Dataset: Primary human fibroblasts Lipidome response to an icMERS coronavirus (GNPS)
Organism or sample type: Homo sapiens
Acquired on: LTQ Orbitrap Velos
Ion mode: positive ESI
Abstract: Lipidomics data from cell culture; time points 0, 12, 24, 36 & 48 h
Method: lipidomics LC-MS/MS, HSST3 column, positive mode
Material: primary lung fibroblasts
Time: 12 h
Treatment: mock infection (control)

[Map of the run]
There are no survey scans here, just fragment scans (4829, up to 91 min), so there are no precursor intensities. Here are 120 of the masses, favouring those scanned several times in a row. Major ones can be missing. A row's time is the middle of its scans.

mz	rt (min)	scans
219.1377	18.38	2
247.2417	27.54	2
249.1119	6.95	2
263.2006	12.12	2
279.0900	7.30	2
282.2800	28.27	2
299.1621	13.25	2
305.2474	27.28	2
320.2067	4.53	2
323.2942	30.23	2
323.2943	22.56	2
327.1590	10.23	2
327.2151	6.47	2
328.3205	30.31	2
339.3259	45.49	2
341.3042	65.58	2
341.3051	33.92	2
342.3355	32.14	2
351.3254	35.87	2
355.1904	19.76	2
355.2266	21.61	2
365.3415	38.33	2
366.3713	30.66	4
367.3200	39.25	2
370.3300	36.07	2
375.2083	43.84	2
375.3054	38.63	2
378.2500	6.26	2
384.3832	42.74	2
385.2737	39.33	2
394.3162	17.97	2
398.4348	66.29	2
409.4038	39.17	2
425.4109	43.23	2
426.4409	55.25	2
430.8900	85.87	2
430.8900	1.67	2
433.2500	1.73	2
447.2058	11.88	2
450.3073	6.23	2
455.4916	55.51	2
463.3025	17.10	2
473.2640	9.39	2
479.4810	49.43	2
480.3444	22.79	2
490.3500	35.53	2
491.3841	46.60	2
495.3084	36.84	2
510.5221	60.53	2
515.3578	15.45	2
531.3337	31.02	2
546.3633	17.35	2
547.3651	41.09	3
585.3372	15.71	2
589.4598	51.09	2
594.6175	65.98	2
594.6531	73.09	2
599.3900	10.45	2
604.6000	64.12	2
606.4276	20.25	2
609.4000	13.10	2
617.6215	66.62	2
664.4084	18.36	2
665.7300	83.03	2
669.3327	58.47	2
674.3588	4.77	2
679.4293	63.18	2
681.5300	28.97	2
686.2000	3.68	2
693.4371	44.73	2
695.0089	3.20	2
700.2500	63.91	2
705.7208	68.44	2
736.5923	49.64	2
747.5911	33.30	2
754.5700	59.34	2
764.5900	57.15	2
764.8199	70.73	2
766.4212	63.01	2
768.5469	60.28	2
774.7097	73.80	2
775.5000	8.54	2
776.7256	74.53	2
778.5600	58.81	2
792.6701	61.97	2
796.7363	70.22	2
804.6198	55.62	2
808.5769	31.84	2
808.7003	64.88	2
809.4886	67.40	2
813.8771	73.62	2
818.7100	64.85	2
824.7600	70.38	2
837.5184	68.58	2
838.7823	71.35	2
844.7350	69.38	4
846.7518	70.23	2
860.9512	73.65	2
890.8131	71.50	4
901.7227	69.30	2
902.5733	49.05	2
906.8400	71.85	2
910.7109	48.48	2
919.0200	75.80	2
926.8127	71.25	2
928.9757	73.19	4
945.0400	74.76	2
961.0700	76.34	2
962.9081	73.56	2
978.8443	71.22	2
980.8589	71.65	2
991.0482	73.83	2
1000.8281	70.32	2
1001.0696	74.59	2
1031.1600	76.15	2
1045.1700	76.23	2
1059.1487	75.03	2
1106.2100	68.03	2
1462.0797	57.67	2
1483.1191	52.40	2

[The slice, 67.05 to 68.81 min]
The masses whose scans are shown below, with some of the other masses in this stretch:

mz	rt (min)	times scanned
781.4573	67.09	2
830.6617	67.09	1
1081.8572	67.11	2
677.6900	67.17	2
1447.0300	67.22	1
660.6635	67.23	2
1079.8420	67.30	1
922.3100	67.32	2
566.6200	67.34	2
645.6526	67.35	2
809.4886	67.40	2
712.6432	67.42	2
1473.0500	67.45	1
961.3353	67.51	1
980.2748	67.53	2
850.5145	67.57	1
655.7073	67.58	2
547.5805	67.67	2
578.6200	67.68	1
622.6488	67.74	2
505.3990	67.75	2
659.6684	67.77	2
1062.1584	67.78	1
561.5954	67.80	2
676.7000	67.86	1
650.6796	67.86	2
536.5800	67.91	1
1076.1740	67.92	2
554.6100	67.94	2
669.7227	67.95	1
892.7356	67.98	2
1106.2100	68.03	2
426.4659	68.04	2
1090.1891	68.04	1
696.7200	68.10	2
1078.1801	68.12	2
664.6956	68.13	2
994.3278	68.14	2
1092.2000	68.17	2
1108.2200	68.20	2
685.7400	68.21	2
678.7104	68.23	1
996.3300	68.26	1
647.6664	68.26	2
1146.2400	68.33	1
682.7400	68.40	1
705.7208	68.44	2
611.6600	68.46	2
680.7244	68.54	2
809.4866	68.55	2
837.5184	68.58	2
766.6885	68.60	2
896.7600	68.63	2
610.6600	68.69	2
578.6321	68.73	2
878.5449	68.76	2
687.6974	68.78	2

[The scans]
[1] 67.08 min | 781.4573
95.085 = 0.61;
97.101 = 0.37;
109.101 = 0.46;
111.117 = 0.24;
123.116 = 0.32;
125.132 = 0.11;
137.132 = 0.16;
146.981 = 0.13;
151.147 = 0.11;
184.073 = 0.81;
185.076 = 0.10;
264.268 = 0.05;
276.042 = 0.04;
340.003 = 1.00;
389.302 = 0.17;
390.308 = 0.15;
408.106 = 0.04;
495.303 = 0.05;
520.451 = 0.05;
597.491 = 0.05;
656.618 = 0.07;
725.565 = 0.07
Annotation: By mass alone: 137.132 C10H17+, 125.132 C9H17+, 123.116 C9H15+, 111.117 C8H15+, 109.101 C8H13+, 97.101 C7H13+, 95.085 C7H11+.

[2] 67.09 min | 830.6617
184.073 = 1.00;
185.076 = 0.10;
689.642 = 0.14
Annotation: Ion formula C47H93NO8P+; adduct and structure open. Likely class: Glycerophospholipids.
Peaks:
- 184.073 = C5H15NO4P+
- 689.642 = C45H85O4+

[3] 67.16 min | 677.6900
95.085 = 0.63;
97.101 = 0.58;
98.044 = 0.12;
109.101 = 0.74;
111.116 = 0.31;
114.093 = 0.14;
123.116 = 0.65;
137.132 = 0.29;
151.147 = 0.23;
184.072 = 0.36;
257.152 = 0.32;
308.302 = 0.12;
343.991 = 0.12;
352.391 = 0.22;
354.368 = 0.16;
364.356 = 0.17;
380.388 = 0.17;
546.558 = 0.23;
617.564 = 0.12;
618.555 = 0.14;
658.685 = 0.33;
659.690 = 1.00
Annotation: By mass alone: 151.147 C11H19+, 137.132 C10H17+, 123.116 C9H15+, 111.116 C8H15+, 109.101 C8H13+, 97.101 C7H13+, 95.085 C7H11+.

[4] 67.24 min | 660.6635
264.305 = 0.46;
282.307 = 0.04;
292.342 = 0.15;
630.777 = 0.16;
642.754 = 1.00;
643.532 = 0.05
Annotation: Ion formula C44H86NO2+; adduct and structure open. This scan alone may not settle the call. Much of the strong signal is not assigned to this ion.

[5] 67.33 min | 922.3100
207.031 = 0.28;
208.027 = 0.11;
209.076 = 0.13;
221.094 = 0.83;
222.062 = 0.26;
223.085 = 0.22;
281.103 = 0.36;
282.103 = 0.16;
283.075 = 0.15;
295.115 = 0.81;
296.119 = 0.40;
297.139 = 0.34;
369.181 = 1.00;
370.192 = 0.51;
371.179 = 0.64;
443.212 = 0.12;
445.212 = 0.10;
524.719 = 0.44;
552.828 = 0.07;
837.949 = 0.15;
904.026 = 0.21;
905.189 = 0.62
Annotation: Likely siloxane background ion. This scan alone may not settle the call.

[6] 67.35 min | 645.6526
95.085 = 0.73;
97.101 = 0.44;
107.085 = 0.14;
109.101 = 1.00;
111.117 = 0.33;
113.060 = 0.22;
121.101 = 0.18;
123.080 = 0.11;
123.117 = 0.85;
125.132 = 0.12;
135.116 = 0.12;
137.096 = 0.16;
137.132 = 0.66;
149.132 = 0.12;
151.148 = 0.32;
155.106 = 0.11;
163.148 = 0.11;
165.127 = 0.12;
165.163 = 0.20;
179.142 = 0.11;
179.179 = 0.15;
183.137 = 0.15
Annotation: Tentative composition C44H85O2+.
Peaks:
- 95.085 = C7H11+
- 97.101 = C7H13+
- 107.085 = C8H11+
- 109.101 = C8H13+
- 111.117 = C8H15+
- 113.060 = C6H9O2+
- 121.101 = C9H13+
- 123.080 = C8H11O+
- 123.117 = C9H15+
- 125.132 = C9H17+
- 135.116 = C10H15+
- 137.096 = C9H13O+
- 137.132 = C10H17+
- 149.132 = C11H17+
- 151.148 = C11H19+
- 155.106 = C9H15O2+
- 163.148 = C12H19+
- 165.127 = C11H17O+
- 165.163 = C12H21+
- 179.142 = C12H19O+
- 179.179 = C13H23+
- 183.137 = C11H19O2+

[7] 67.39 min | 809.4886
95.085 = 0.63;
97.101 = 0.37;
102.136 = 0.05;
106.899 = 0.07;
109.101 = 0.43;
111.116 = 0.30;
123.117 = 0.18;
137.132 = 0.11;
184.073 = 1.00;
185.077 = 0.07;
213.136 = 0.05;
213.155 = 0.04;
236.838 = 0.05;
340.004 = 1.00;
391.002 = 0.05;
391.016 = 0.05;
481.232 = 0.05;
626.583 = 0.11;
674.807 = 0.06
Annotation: By mass alone: 137.132 C10H17+, 123.117 C9H15+, 111.116 C8H15+, 109.101 C8H13+, 97.101 C7H13+, 95.085 C7H11+.

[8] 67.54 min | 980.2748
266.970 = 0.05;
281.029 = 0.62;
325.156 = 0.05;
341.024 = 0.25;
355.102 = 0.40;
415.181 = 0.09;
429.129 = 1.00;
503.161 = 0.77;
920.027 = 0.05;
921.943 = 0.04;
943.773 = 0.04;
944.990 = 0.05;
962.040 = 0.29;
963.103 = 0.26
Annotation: Likely siloxane background ion. This scan alone may not settle the call.

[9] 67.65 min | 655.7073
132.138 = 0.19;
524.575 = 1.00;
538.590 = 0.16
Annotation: Likely inorganic or metal-containing ion.

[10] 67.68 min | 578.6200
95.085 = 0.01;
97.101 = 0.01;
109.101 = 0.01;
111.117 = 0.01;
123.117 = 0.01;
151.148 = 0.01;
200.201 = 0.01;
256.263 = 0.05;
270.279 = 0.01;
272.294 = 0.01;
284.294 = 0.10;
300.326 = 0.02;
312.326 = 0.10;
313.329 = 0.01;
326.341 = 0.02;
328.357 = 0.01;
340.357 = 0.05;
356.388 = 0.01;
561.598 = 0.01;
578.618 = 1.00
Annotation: Ion C39H80NO+, likely [M+H]+ of C39H79NO; structure open.
Peaks:
- 95.085 = C7H11+
- 97.101 = C7H13+
- 109.101 = C8H13+
- 111.117 = C8H15+
- 123.117 = C9H15+
- 151.148 = C11H19+
- 200.201 = C12H26NO+
- 256.263 = C16H34NO+
- 270.279 = C17H36NO+
- 272.294 = C17H38NO+
- 284.294 = C18H38NO+
- 300.326 = C19H42NO+
- 312.326 = C20H42NO+
- 326.341 = C21H44NO+
- 328.357 = C21H46NO+
- 340.357 = C22H46NO+
- 356.388 = C23H50NO+
- 561.598 = C39H77O+ (NH3 lost)
- 578.618 = precursor
Structure candidates for C39H79NO [M+H]+, most likely first:
- 0.09 nonatriacontanamide, CCCCCCCCCCCCCCCCCCCCCCCCCCCCCCCCCCCCCCC(N)=O
- 0.06 N-octadecylhenicosanamide, CCCCCCCCCCCCCCCCCCCCC(=O)NCCCCCCCCCCCCCCCCCC
- 0.04 CCCCCCCCCCCCCCCCCCCCCC(=O)NCCCCCCCCCCCCCCCCC (in silico)
- 0.04 CCCCCCCCCCCCCCCCCCCNC(=O)CCCCCCCCCCCCCCCCCCC (in silico)
- 0.77 something else

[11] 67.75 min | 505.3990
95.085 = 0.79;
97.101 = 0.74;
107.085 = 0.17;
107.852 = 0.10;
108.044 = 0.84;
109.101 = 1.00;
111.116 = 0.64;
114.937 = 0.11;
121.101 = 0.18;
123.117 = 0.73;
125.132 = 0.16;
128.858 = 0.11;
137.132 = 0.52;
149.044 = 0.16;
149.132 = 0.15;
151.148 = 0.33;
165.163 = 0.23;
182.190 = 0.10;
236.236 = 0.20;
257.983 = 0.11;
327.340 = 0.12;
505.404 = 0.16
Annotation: Formula candidates: C30H53N2O4+, score 0.54. The first would be C30H52N2O4 as [M+H]+. Assuming C30H53N2O4+: fragment formulas: 236.236 C16H30N+, 182.190 C12H24N+, 165.163 C12H21+, 151.148 C11H19+, 149.132 C11H17+, 137.132 C10H17+, 125.132 C9H17+, 123.117 C9H15+, 121.101 C9H13+, 111.116 C8H15+, 109.101 C8H13+, 108.044 C6H6NO+, 107.085 C8H11+, 97.101 C7H13+, 95.085 C7H11+.

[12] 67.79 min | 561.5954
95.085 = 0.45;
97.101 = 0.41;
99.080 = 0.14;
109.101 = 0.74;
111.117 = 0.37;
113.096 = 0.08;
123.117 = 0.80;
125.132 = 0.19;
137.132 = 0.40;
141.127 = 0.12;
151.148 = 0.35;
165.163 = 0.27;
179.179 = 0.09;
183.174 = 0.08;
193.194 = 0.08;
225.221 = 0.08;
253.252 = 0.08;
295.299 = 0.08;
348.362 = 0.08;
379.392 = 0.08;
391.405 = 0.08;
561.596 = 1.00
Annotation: Tentative composition C39H77O+.
Peaks:
- 95.085 = C7H11+
- 97.101 = C7H13+
- 99.080 = C6H11O+
- 109.101 = C8H13+
- 111.117 = C8H15+
- 113.096 = C7H13O+
- 123.117 = C9H15+
- 125.132 = C9H17+
- 137.132 = C10H17+
- 141.127 = C9H17O+
- 151.148 = C11H19+
- 165.163 = C12H21+
- 179.179 = C13H23+
- 183.174 = C12H23O+
- 193.194 = C14H25+
- 225.221 = C15H29O+
- 253.252 = C17H33O+
- 295.299 = C20H39O+
- 379.392 = C26H51O+
- 561.596 = precursor
Structure candidates for C39H76O [M+H]+, most likely first:
- 0.35 nonatriacont-30-en-2-one, CCCCCCCCC=CCCCCCCCCCCCCCCCCCCCCCCCCCCCC(C)=O
- 0.65 something else

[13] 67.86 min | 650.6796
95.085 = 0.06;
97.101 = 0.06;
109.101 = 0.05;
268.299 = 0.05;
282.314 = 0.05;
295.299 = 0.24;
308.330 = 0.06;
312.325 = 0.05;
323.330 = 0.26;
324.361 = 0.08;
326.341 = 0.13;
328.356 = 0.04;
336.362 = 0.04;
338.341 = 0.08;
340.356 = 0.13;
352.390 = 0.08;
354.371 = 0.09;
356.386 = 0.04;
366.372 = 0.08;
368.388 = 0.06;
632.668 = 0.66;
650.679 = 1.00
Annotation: Tentative composition C43H88NO2+.
Peaks:
- 95.085 = C7H11+
- 97.101 = C7H13+
- 109.101 = C8H13+
- 268.299 = C18H38N+
- 282.314 = C19H40N+
- 295.299 = C20H39O+
- 308.330 = C21H42N+
- 312.325 = C20H42NO+
- 323.330 = C22H43O+
- 324.361 = C22H46N+
- 326.341 = C21H44NO+
- 328.356 = C21H46NO+
- 336.362 = C23H46N+
- 338.341 = C22H44NO+
- 340.356 = C22H46NO+
- 352.390 = C24H50N+
- 354.371 = C23H48NO+
- 356.386 = C23H50NO+
- 366.372 = C24H48NO+
- 368.388 = C24H50NO+
- 632.668 = C43H86NO+ (H2O lost)
- 650.679 = precursor

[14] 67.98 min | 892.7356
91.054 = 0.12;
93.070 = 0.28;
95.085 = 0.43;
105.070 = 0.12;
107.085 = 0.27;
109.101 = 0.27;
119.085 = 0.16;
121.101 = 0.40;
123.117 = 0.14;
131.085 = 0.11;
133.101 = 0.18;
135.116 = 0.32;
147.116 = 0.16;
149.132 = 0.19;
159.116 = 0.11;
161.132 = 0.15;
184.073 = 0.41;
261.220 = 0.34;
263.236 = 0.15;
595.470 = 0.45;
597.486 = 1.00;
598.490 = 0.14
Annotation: triacylglycerol; TG 54:8; C57H94O6; [M+NH4]+.
Peaks:
- 91.054 = C7H7+
- 93.070 = C7H9+
- 95.085 = C7H11+
- 105.070 = C8H9+
- 107.085 = C8H11+
- 109.101 = C8H13+
- 119.085 = C9H11+
- 121.101 = C9H13+
- 123.117 = C9H15+
- 131.085 = C10H11+
- 133.101 = C10H13+
- 135.116 = C10H15+
- 147.116 = C11H15+
- 149.132 = C11H17+
- 159.116 = C12H15+
- 161.132 = C12H17+
- 261.220 = C18H29O+
- 263.236 = C18H31O+
- 595.470 = C39H63O4+
- 597.486 = C39H65O4+

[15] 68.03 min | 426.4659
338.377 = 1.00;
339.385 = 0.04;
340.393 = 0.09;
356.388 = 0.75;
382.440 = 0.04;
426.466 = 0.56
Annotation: Ion formula C28H60NO+; adduct and structure open. Likely class: Organonitrogen compounds.
Peaks:
- 338.377 = C23H48N+ (C5H12O lost)
- 340.393 = C23H50N+ (C5H10O lost)
- 356.388 = C23H50NO+ (C5H10 lost)
- 382.440 = C26H56N+ (C2H4O lost)
- 426.466 = precursor

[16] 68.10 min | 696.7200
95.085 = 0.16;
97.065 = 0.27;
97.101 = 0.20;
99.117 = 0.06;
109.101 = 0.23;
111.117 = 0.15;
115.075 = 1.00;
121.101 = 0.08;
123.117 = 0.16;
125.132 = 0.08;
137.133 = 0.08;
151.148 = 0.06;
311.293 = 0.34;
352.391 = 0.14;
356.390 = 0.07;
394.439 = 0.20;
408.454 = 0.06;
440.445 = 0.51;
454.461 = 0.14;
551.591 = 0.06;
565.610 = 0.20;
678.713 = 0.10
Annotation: Formula candidates: C45H94NO3+, score 0.77. The first would be C45H93NO3 as [M+H]+. Assuming C45H94NO3+: assigned product ions: 678.713 C45H92NO2+, 454.461 C29H60NO2+, 440.445 C28H58NO2+, 408.454 C28H58N+, 394.439 C27H56N+, 356.390 C23H50NO+, 352.391 C24H50N+, 311.293 C20H39O2+, 151.148 C11H19+, 137.133 C10H17+, 125.132 C9H17+, 123.117 C9H15+, 121.101 C9H13+, 115.075 C6H11O2+, 111.117 C8H15+, 109.101 C8H13+, 99.117 C7H15+, 97.101 C7H13+, 97.065 C6H9O+, 95.085 C7H11+.

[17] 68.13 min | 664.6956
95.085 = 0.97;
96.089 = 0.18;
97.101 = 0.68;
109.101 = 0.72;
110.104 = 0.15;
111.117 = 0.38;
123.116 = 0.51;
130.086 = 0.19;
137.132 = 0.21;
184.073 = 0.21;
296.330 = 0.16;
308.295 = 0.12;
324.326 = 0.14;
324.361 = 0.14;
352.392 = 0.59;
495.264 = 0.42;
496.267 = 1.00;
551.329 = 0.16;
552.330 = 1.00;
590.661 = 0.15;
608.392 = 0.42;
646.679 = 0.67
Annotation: Ion formula C44H90NO2+; adduct and structure open.
Peaks:
- 95.085 = C7H11+
- 97.101 = C7H13+
- 109.101 = C8H13+
- 111.117 = C8H15+
- 123.116 = C9H15+
- 130.086 = C6H12NO2+
- 137.132 = C10H17+
- 296.330 = C20H42N+
- 308.295 = C20H38NO+
- 324.326 = C21H42NO+
- 324.361 = C22H46N+
- 352.392 = C24H50N+
- 590.661 = C41H84N+ (C3H6O2 lost)
- 646.679 = C44H88NO+ (H2O lost)

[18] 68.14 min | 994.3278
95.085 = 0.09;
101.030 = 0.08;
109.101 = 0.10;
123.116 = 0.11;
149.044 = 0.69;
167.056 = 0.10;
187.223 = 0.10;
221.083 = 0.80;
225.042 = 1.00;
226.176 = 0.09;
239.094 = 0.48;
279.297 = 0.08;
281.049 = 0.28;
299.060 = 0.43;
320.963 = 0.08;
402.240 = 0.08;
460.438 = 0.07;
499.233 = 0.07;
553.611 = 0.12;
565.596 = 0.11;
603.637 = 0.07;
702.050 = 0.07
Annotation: By mass alone: 109.101 C8H13+, 95.085 C7H11+.

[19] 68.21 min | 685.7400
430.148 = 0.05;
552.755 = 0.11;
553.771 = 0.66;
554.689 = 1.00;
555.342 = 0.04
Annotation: Likely inorganic or metal-containing ion. This scan alone may not settle the call.

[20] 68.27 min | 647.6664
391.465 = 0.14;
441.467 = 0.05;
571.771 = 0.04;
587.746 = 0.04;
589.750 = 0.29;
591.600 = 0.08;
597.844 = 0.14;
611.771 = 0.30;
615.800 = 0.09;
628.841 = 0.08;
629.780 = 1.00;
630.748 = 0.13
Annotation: Tentative composition C44H87O2+. This scan alone may not settle the call.

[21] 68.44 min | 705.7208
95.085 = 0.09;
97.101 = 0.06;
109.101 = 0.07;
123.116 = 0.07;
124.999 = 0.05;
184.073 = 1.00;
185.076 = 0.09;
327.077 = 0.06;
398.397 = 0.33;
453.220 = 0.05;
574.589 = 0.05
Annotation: By mass alone: 123.116 C9H15+, 109.101 C8H13+, 97.101 C7H13+, 95.085 C7H11+.

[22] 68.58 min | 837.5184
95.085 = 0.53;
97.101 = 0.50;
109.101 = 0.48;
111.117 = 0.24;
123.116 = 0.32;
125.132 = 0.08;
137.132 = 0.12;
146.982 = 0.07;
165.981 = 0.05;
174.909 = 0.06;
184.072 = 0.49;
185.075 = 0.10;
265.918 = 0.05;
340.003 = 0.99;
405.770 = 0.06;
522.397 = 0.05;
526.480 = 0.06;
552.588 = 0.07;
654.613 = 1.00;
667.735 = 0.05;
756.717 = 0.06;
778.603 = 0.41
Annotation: By mass alone: 137.132 C10H17+, 125.132 C9H17+, 123.116 C9H15+, 111.117 C8H15+, 109.101 C8H13+, 97.101 C7H13+, 95.085 C7H11+.

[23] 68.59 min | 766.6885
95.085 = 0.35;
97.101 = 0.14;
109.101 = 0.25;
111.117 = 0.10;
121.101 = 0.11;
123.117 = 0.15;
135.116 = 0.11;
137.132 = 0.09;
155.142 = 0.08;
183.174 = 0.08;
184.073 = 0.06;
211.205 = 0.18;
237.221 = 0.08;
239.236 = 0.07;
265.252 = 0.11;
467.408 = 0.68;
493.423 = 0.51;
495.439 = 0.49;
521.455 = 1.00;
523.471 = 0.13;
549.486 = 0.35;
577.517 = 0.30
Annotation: Level 3: TG 44:1 | C47H88O6 | [M+NH4]+.
Peaks:
- 95.085 = C7H11+
- 97.101 = C7H13+
- 109.101 = C8H13+
- 111.117 = C8H15+
- 121.101 = C9H13+
- 123.117 = C9H15+
- 135.116 = C10H15+
- 137.132 = C10H17+
- 155.142 = C10H19O+
- 183.174 = C12H23O+
- 211.205 = C14H27O+
- 237.221 = C16H29O+
- 239.236 = C16H31O+
- 265.252 = C18H33O+
- 467.408 = C29H55O4+
- 493.423 = C31H57O4+
- 495.439 = C31H59O4+
- 521.455 = C33H61O4+
- 523.471 = C33H63O4+
- 549.486 = C35H65O4+
- 577.517 = C37H69O4+

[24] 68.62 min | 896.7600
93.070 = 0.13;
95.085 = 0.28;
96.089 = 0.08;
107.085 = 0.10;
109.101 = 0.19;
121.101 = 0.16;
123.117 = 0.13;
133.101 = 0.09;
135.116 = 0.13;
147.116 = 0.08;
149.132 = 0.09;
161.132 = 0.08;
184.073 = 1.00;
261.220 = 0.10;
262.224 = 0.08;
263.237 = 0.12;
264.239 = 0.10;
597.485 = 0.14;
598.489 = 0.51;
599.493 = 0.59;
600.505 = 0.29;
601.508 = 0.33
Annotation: By mass alone: 161.132 C12H17+, 149.132 C11H17+, 147.116 C11H15+, 135.116 C10H15+, 133.101 C10H13+, 123.117 C9H15+, 121.101 C9H13+, 109.101 C8H13+, 107.085 C8H11+, 95.085 C7H11+, 93.070 C7H9+.

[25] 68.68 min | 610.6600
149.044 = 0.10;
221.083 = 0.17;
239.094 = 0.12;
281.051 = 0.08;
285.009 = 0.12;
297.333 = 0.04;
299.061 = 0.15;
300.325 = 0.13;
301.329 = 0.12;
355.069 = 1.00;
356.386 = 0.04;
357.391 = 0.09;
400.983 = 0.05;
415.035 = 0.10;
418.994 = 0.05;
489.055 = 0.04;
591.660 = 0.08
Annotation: Likely siloxane background ion.

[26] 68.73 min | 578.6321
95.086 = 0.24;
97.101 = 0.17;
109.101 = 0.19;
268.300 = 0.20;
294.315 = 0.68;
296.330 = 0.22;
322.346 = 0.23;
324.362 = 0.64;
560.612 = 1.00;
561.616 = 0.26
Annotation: By mass alone: 109.101 C8H13+, 97.101 C7H13+, 95.086 C7H11+.

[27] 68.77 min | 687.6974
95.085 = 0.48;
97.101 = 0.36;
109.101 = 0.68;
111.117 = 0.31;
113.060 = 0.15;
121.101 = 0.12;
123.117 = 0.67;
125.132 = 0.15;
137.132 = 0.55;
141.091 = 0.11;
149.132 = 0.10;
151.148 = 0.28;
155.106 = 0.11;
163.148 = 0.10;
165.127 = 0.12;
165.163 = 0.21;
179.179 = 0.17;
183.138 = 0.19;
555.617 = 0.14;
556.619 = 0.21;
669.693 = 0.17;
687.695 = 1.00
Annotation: Formula candidates: C47H91O2+, score 0.59. Assuming C47H91O2+: fragments: 669.693 C47H89O+, 183.138 C11H19O2+, 179.179 C13H23+, 165.163 C12H21+, 165.127 C11H17O+, 163.148 C12H19+, 155.106 C9H15O2+, 151.148 C11H19+, 149.132 C11H17+, 141.091 C8H13O2+, 137.132 C10H17+, 125.132 C9H17+, 123.117 C9H15+, 121.101 C9H13+, 113.060 C6H9O2+, 111.117 C8H15+, 109.101 C8H13+, 97.101 C7H13+, 95.085 C7H11+.

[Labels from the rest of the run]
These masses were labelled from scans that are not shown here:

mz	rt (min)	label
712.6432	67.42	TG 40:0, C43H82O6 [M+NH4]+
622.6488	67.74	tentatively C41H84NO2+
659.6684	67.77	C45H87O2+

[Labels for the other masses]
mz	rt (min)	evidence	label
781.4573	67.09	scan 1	no label
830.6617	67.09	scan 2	C47H93NO8P+
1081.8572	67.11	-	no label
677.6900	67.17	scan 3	no label
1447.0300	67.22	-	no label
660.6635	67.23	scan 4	probably C44H86NO2+ (the spectrum may be mixed)
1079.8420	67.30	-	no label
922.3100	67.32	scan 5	probably a siloxane background ion
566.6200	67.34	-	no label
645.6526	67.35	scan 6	tentatively C44H85O2+
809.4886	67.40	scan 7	no label
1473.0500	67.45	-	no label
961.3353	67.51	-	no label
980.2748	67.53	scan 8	probably a siloxane background ion
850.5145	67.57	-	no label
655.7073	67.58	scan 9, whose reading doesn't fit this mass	no label
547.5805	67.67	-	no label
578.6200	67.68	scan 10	probably C39H79NO [M+H]+
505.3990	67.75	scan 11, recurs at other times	no label (perhaps background, or a peak's tail)
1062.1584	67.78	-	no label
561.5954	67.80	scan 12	tentatively C39H77O+
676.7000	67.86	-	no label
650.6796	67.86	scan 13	tentatively C43H88NO2+
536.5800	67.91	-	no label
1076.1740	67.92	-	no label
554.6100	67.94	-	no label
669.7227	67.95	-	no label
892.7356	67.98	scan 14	TG 54:8, C57H94O6 [M+NH4]+
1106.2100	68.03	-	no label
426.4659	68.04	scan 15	C28H60NO+
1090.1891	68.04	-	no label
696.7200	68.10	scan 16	no label
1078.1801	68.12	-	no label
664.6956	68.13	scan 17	C44H90NO2+
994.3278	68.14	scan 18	no label
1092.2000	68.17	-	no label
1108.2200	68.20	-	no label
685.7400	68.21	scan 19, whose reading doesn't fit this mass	no label
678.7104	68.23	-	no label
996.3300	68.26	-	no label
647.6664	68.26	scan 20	tentatively C44H87O2+
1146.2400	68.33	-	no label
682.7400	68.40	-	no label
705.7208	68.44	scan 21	no label
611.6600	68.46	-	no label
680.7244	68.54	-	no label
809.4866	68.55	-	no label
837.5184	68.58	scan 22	no label
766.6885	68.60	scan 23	TG 44:1, C47H88O6 [M+NH4]+
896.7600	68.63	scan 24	no label
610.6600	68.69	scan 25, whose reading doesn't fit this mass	no label
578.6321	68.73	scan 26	no label
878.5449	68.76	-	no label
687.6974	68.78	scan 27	no label